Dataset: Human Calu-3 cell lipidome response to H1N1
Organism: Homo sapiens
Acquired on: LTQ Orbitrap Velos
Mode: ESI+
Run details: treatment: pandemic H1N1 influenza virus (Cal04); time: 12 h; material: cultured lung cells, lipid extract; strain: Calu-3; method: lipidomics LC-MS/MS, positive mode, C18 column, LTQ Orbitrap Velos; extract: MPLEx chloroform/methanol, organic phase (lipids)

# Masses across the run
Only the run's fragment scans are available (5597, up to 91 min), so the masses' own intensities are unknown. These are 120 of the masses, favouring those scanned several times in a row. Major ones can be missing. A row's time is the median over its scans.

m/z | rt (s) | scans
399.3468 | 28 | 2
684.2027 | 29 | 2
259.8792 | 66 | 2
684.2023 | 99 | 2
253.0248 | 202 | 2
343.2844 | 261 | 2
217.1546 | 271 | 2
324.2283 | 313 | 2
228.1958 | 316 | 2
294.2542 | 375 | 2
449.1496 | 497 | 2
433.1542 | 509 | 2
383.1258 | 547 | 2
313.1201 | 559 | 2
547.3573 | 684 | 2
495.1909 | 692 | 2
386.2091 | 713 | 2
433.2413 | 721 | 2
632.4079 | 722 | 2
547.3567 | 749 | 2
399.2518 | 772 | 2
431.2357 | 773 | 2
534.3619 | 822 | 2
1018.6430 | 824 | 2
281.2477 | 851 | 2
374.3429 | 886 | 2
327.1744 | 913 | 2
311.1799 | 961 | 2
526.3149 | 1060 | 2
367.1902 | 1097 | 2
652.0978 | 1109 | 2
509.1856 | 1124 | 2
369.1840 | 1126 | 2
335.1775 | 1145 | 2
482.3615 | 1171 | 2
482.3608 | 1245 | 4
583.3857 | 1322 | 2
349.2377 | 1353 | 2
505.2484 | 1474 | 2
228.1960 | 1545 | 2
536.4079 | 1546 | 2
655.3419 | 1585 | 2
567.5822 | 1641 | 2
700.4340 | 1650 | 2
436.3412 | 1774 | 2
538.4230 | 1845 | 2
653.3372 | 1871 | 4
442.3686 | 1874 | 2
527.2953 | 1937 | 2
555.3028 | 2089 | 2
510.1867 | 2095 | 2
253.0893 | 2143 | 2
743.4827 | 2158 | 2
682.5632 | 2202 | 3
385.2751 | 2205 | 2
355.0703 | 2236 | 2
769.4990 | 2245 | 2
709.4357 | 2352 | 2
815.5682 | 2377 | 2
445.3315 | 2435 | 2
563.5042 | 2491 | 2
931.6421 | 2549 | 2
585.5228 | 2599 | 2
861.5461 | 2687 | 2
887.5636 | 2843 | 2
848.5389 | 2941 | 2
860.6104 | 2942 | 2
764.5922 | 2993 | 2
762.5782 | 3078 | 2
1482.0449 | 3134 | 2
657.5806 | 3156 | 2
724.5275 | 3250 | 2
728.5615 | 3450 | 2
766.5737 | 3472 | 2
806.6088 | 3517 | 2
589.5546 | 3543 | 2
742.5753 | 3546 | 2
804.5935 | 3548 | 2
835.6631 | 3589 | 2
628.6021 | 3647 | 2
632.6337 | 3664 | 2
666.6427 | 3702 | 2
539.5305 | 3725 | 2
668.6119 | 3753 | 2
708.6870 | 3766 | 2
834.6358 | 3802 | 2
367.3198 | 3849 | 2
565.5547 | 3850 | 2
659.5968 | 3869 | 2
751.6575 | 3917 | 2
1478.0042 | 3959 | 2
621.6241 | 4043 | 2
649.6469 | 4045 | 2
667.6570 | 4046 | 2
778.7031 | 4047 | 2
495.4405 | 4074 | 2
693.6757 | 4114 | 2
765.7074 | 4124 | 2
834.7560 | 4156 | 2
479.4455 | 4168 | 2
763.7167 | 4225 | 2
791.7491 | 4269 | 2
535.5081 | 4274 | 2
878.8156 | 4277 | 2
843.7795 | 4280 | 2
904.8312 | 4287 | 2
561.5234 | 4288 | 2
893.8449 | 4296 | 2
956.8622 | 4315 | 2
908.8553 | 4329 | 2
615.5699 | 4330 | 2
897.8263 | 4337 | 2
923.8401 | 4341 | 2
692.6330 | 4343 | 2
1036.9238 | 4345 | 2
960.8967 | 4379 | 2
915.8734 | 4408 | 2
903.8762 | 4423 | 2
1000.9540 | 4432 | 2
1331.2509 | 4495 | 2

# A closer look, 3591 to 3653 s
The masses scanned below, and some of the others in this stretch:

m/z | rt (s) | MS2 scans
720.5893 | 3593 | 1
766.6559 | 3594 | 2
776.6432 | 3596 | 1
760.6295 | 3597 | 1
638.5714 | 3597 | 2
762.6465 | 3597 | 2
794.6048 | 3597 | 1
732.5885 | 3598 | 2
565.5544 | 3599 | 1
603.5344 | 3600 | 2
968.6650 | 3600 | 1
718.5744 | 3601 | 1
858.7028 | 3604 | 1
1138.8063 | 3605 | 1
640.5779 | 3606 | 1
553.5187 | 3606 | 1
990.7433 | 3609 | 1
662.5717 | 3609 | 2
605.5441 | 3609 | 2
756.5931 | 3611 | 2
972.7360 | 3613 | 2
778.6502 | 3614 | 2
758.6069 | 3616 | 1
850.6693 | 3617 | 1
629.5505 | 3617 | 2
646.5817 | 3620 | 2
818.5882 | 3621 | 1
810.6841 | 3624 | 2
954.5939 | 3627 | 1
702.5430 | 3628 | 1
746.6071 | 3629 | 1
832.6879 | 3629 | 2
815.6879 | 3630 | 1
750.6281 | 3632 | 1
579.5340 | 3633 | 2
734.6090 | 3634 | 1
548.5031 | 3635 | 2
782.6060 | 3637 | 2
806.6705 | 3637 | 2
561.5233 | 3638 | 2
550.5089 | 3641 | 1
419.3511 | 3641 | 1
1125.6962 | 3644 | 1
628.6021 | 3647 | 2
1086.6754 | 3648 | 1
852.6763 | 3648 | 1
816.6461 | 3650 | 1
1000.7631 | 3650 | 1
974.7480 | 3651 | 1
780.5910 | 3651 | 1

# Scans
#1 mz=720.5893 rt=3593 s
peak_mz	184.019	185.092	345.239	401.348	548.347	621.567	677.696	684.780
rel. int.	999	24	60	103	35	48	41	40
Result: Best ion formula, uncertain: C40H83NO7P+. A better scan would help confirm this. Much of the strong signal is not assigned to this ion.

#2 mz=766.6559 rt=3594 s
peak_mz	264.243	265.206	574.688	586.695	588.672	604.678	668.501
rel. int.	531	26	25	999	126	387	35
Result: Composition C46H88NO7+; not identified further. A better scan would help confirm this. Much of the strong signal is not assigned to this ion.

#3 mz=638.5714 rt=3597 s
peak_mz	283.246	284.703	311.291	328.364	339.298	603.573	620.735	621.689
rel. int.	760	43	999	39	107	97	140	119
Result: Best ion formula, uncertain: C39H76NO5+. A better scan would help confirm this.

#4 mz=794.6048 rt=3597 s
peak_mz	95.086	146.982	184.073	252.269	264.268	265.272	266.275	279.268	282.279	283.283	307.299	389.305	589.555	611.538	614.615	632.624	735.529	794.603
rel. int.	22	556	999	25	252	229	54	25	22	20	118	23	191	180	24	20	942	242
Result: Composition C44H86NNaO7P+; not identified further. Likely class: Glycerophospholipids.
Peaks:
m/z 794.603 precursor
m/z 735.529 C41H77NaO7P+ (C3H9N lost)
m/z 307.299 C21H39O+
m/z 264.268 C18H34N+
m/z 146.982 C2H5NaO4P+

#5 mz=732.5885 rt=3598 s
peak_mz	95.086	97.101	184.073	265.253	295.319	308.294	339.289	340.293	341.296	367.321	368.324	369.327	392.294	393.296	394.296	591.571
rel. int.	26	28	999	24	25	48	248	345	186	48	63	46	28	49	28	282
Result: Best ion formula, uncertain: C41H83NO7P+. Likely class: Glycerophospholipids.
Peaks:
m/z 591.571 C39H75O3+
m/z 367.321 C23H43O3+
m/z 339.289 C21H39O3+
m/z 308.294 C20H38NO+
m/z 184.073 C5H15NO4P+

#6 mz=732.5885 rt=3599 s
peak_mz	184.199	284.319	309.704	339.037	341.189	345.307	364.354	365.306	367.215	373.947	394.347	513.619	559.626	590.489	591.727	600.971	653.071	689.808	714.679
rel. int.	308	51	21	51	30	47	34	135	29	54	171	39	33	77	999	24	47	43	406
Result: Best ion formula, uncertain: C41H83NO7P+. A better scan would help confirm this. Much of the strong signal is not assigned to this ion.

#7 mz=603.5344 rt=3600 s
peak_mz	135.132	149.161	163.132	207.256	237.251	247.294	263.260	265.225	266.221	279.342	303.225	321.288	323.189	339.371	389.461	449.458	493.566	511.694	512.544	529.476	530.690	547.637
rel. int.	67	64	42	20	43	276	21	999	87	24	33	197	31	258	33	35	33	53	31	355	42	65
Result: Best ion formula, uncertain: C39H71O4+. A better scan would help confirm this.

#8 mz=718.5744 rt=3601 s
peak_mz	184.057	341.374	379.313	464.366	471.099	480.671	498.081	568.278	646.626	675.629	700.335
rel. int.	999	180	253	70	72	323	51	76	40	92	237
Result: Best ion formula, uncertain: C40H81NO7P+. A better scan would help confirm this.

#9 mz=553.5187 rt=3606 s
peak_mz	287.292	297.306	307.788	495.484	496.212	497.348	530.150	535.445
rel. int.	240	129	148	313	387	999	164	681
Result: Best ion formula, uncertain: C35H69O4+. A better scan would help confirm this.

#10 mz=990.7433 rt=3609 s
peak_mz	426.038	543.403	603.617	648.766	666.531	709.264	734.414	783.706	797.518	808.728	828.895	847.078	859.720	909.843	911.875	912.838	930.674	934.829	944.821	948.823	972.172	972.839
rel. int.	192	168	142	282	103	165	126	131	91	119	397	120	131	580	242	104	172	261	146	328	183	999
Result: Best ion formula, uncertain: C54H104NO14+. Another ion of the same compound would help confirm this. Much of the strong signal is not assigned to this ion.

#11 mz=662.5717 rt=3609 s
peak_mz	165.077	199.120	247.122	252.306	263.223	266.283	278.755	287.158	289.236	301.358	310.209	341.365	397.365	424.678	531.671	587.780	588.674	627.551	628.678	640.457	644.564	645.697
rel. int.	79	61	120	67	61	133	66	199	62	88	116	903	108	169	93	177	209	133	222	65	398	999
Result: Best ion formula, uncertain: C41H76NO5+.

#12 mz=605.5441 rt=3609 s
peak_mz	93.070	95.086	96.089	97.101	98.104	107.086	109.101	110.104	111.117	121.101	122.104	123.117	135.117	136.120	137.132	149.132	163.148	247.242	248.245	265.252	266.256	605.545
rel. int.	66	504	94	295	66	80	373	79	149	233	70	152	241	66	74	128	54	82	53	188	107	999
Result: Low-mass fragments fit 163.148 C12H19+, 149.132 C11H17+, 137.132 C10H17+, 135.117 C10H15+, 123.117 C9H15+, 121.101 C9H13+, 111.117 C8H15+, 109.101 C8H13+, 107.086 C8H11+, 97.101 C7H13+, 95.086 C7H11+, 93.070 C7H9+. Formula: undetermined. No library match.

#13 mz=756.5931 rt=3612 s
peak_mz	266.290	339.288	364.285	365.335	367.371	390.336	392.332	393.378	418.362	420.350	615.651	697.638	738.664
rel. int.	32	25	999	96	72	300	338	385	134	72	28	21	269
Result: Best ion formula, uncertain: C43H83NO7P+. A better scan would help confirm this.
Peaks:
m/z 420.350 C26H46NO3+
m/z 392.332 C28H42N+
m/z 390.336 C25H44NO2+
m/z 364.285 C22H38NO3+

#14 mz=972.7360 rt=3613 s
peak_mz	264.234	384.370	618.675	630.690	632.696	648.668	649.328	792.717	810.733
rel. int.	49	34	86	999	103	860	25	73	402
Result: Likely formula C54H101NO13 ([M+H]+, ion C54H102NO13+). Likely class: Sphingolipids. A better scan would help confirm this.
Peaks:
m/z 648.668 C43H86NO2+
m/z 630.690 C44H88N+

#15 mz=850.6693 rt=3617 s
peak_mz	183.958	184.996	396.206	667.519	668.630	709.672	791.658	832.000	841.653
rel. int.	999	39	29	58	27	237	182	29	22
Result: Best ion formula, uncertain: C50H93NO7P+. A better scan would help confirm this.

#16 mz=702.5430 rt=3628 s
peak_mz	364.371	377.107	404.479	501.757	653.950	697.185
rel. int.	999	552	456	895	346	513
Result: A weak lead: PE 34:0, C39H78NO8P, [M+H-H2O]+.

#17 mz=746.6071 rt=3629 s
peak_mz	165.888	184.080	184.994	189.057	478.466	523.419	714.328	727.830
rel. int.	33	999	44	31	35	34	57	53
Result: Best ion formula, uncertain: C42H85NO7P+. Another ion of the same compound would help confirm this.

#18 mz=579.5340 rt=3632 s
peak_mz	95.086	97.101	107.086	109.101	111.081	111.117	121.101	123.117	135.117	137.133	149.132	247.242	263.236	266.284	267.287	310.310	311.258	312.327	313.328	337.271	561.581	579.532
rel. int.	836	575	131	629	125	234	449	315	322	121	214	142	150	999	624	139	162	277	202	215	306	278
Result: Best ion formula, uncertain: C37H71O4+. A better scan would help confirm this.
Peaks:
m/z 579.532 precursor
m/z 311.258 C19H35O3+
m/z 263.236 C18H31O+
m/z 247.242 C18H31+
m/z 149.132 C11H17+
m/z 137.133 C10H17+
m/z 135.117 C10H15+
m/z 123.117 C9H15+
m/z 121.101 C9H13+
m/z 111.117 C8H15+
m/z 111.081 C7H11O+
m/z 109.101 C8H13+
m/z 107.086 C8H11+
m/z 97.101 C7H13+
m/z 95.086 C7H11+

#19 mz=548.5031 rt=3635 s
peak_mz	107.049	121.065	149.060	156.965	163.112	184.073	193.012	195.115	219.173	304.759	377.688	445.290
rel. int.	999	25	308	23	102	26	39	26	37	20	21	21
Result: [M+NH4]+ of C35H62O3; probably Irganox 1076, CCCCCCCCCCCCCCCCCCOC(=O)CCc1cc(C(C)(C)C)c(O)c(C(C)(C)C)c1 or a near isomer.
Peaks:
m/z 163.112 C11H15O+
m/z 149.060 C9H9O2+
m/z 107.049 C7H7O+

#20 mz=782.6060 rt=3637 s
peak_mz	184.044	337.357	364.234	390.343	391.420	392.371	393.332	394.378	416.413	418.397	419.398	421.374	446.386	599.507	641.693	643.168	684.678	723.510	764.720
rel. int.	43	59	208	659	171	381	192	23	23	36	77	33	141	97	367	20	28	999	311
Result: Best ion formula, uncertain: C45H85NO7P+. Much of the strong signal is not assigned to this ion.

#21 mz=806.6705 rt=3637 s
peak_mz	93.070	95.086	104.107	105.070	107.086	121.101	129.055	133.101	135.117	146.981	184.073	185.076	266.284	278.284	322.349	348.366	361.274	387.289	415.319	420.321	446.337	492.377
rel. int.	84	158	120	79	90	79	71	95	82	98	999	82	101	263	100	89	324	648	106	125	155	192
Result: Low-mass fragments fit 135.117 C10H15+, 133.101 C10H13+, 129.055 C6H9O3+, 121.101 C9H13+, 107.086 C8H11+, 105.070 C8H9+, 104.107 C5H14NO+, 95.086 C7H11+, 93.070 C7H9+. Formula: undetermined. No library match.

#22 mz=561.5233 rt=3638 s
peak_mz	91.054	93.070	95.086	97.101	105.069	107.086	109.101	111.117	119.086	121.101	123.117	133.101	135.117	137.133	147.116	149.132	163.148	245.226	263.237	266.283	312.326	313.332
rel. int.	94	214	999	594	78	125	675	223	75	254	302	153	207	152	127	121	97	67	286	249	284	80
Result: Low-mass fragments fit 163.148 C12H19+, 147.116 C11H15+, 137.133 C10H17+, 135.117 C10H15+, 133.101 C10H13+, 123.117 C9H15+, 121.101 C9H13+, 119.086 C9H11+, 111.117 C8H15+, 109.101 C8H13+, 107.086 C8H11+, 105.069 C8H9+, 97.101 C7H13+, 95.086 C7H11+, 93.070 C7H9+, 91.054 C7H7+. Formula: undetermined. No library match.

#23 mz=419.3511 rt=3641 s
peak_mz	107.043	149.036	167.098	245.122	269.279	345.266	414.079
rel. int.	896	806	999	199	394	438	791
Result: Best ion formula, uncertain: C27H47O3+. A better scan would help confirm this. Much of the strong signal is not assigned to this ion.

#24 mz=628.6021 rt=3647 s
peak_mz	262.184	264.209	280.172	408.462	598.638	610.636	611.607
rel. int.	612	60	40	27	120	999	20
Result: Likely inorganic or metal-containing ion.

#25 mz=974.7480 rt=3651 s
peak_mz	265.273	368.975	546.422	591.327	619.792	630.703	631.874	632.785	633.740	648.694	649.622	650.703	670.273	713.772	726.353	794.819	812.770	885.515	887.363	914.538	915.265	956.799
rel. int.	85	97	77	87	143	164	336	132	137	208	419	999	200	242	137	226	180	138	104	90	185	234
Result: Composition C54H104NO13+; not identified further. A better scan would help confirm this.

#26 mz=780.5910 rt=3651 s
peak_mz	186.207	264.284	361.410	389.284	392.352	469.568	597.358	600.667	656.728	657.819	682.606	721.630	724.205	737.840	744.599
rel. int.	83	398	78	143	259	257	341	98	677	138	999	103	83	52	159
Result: Best ion formula, uncertain: C45H83NO7P+. A better scan would help confirm this.

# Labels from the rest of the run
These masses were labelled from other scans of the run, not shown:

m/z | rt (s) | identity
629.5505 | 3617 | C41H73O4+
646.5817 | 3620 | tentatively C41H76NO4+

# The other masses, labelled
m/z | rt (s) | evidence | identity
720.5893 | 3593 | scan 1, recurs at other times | tentatively C40H83NO7P+ (the spectrum may be mixed) (perhaps background, or a peak's tail)
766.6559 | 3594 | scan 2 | probably C46H88NO7+ (the spectrum may be mixed)
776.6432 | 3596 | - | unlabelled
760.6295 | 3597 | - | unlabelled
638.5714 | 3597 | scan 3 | tentatively C39H76NO5+
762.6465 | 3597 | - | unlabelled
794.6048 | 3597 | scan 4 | C44H86NNaO7P+
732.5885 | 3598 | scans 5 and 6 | tentatively C41H83NO7P+
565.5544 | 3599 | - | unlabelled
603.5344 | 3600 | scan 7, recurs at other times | tentatively C39H71O4+ (perhaps background, or a peak's tail)
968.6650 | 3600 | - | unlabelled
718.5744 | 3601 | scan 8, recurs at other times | tentatively C40H81NO7P+ (perhaps background, or a peak's tail)
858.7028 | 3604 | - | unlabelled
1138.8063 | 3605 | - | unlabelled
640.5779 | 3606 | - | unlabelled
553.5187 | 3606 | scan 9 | tentatively C35H69O4+
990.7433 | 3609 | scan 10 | tentatively C54H104NO14+ (the spectrum may be mixed)
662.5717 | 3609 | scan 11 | tentatively C41H76NO5+
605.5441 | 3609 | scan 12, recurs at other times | unlabelled (perhaps background, or a peak's tail)
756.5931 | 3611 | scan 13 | tentatively C43H83NO7P+
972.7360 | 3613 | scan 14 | probably C54H101NO13 [M+H]+
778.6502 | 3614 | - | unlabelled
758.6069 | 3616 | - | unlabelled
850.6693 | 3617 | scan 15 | tentatively C50H93NO7P+
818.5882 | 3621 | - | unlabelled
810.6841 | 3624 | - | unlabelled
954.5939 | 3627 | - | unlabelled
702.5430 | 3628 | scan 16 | tentatively PE 34:0, C39H78NO8P [M+H-H2O]+
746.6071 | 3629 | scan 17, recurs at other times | tentatively C42H85NO7P+ (perhaps background, or a peak's tail)
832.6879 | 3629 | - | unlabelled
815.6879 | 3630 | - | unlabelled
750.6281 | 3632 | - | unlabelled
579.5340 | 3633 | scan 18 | tentatively C37H71O4+
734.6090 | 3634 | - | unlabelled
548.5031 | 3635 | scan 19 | likely Irganox 1076 or an isomer, C35H62O3 [M+NH4]+, usually a lab contaminant
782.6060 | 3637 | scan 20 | tentatively C45H85NO7P+ (the spectrum may be mixed)
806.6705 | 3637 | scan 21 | unlabelled
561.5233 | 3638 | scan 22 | unlabelled
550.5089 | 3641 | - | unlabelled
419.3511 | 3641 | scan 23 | tentatively C27H47O3+ (the spectrum may be mixed)
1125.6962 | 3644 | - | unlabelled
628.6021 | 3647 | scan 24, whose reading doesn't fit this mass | unlabelled
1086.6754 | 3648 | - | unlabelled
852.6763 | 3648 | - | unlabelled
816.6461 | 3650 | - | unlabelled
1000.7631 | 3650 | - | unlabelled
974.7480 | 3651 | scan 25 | probably C54H104NO13+
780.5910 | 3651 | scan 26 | tentatively C45H83NO7P+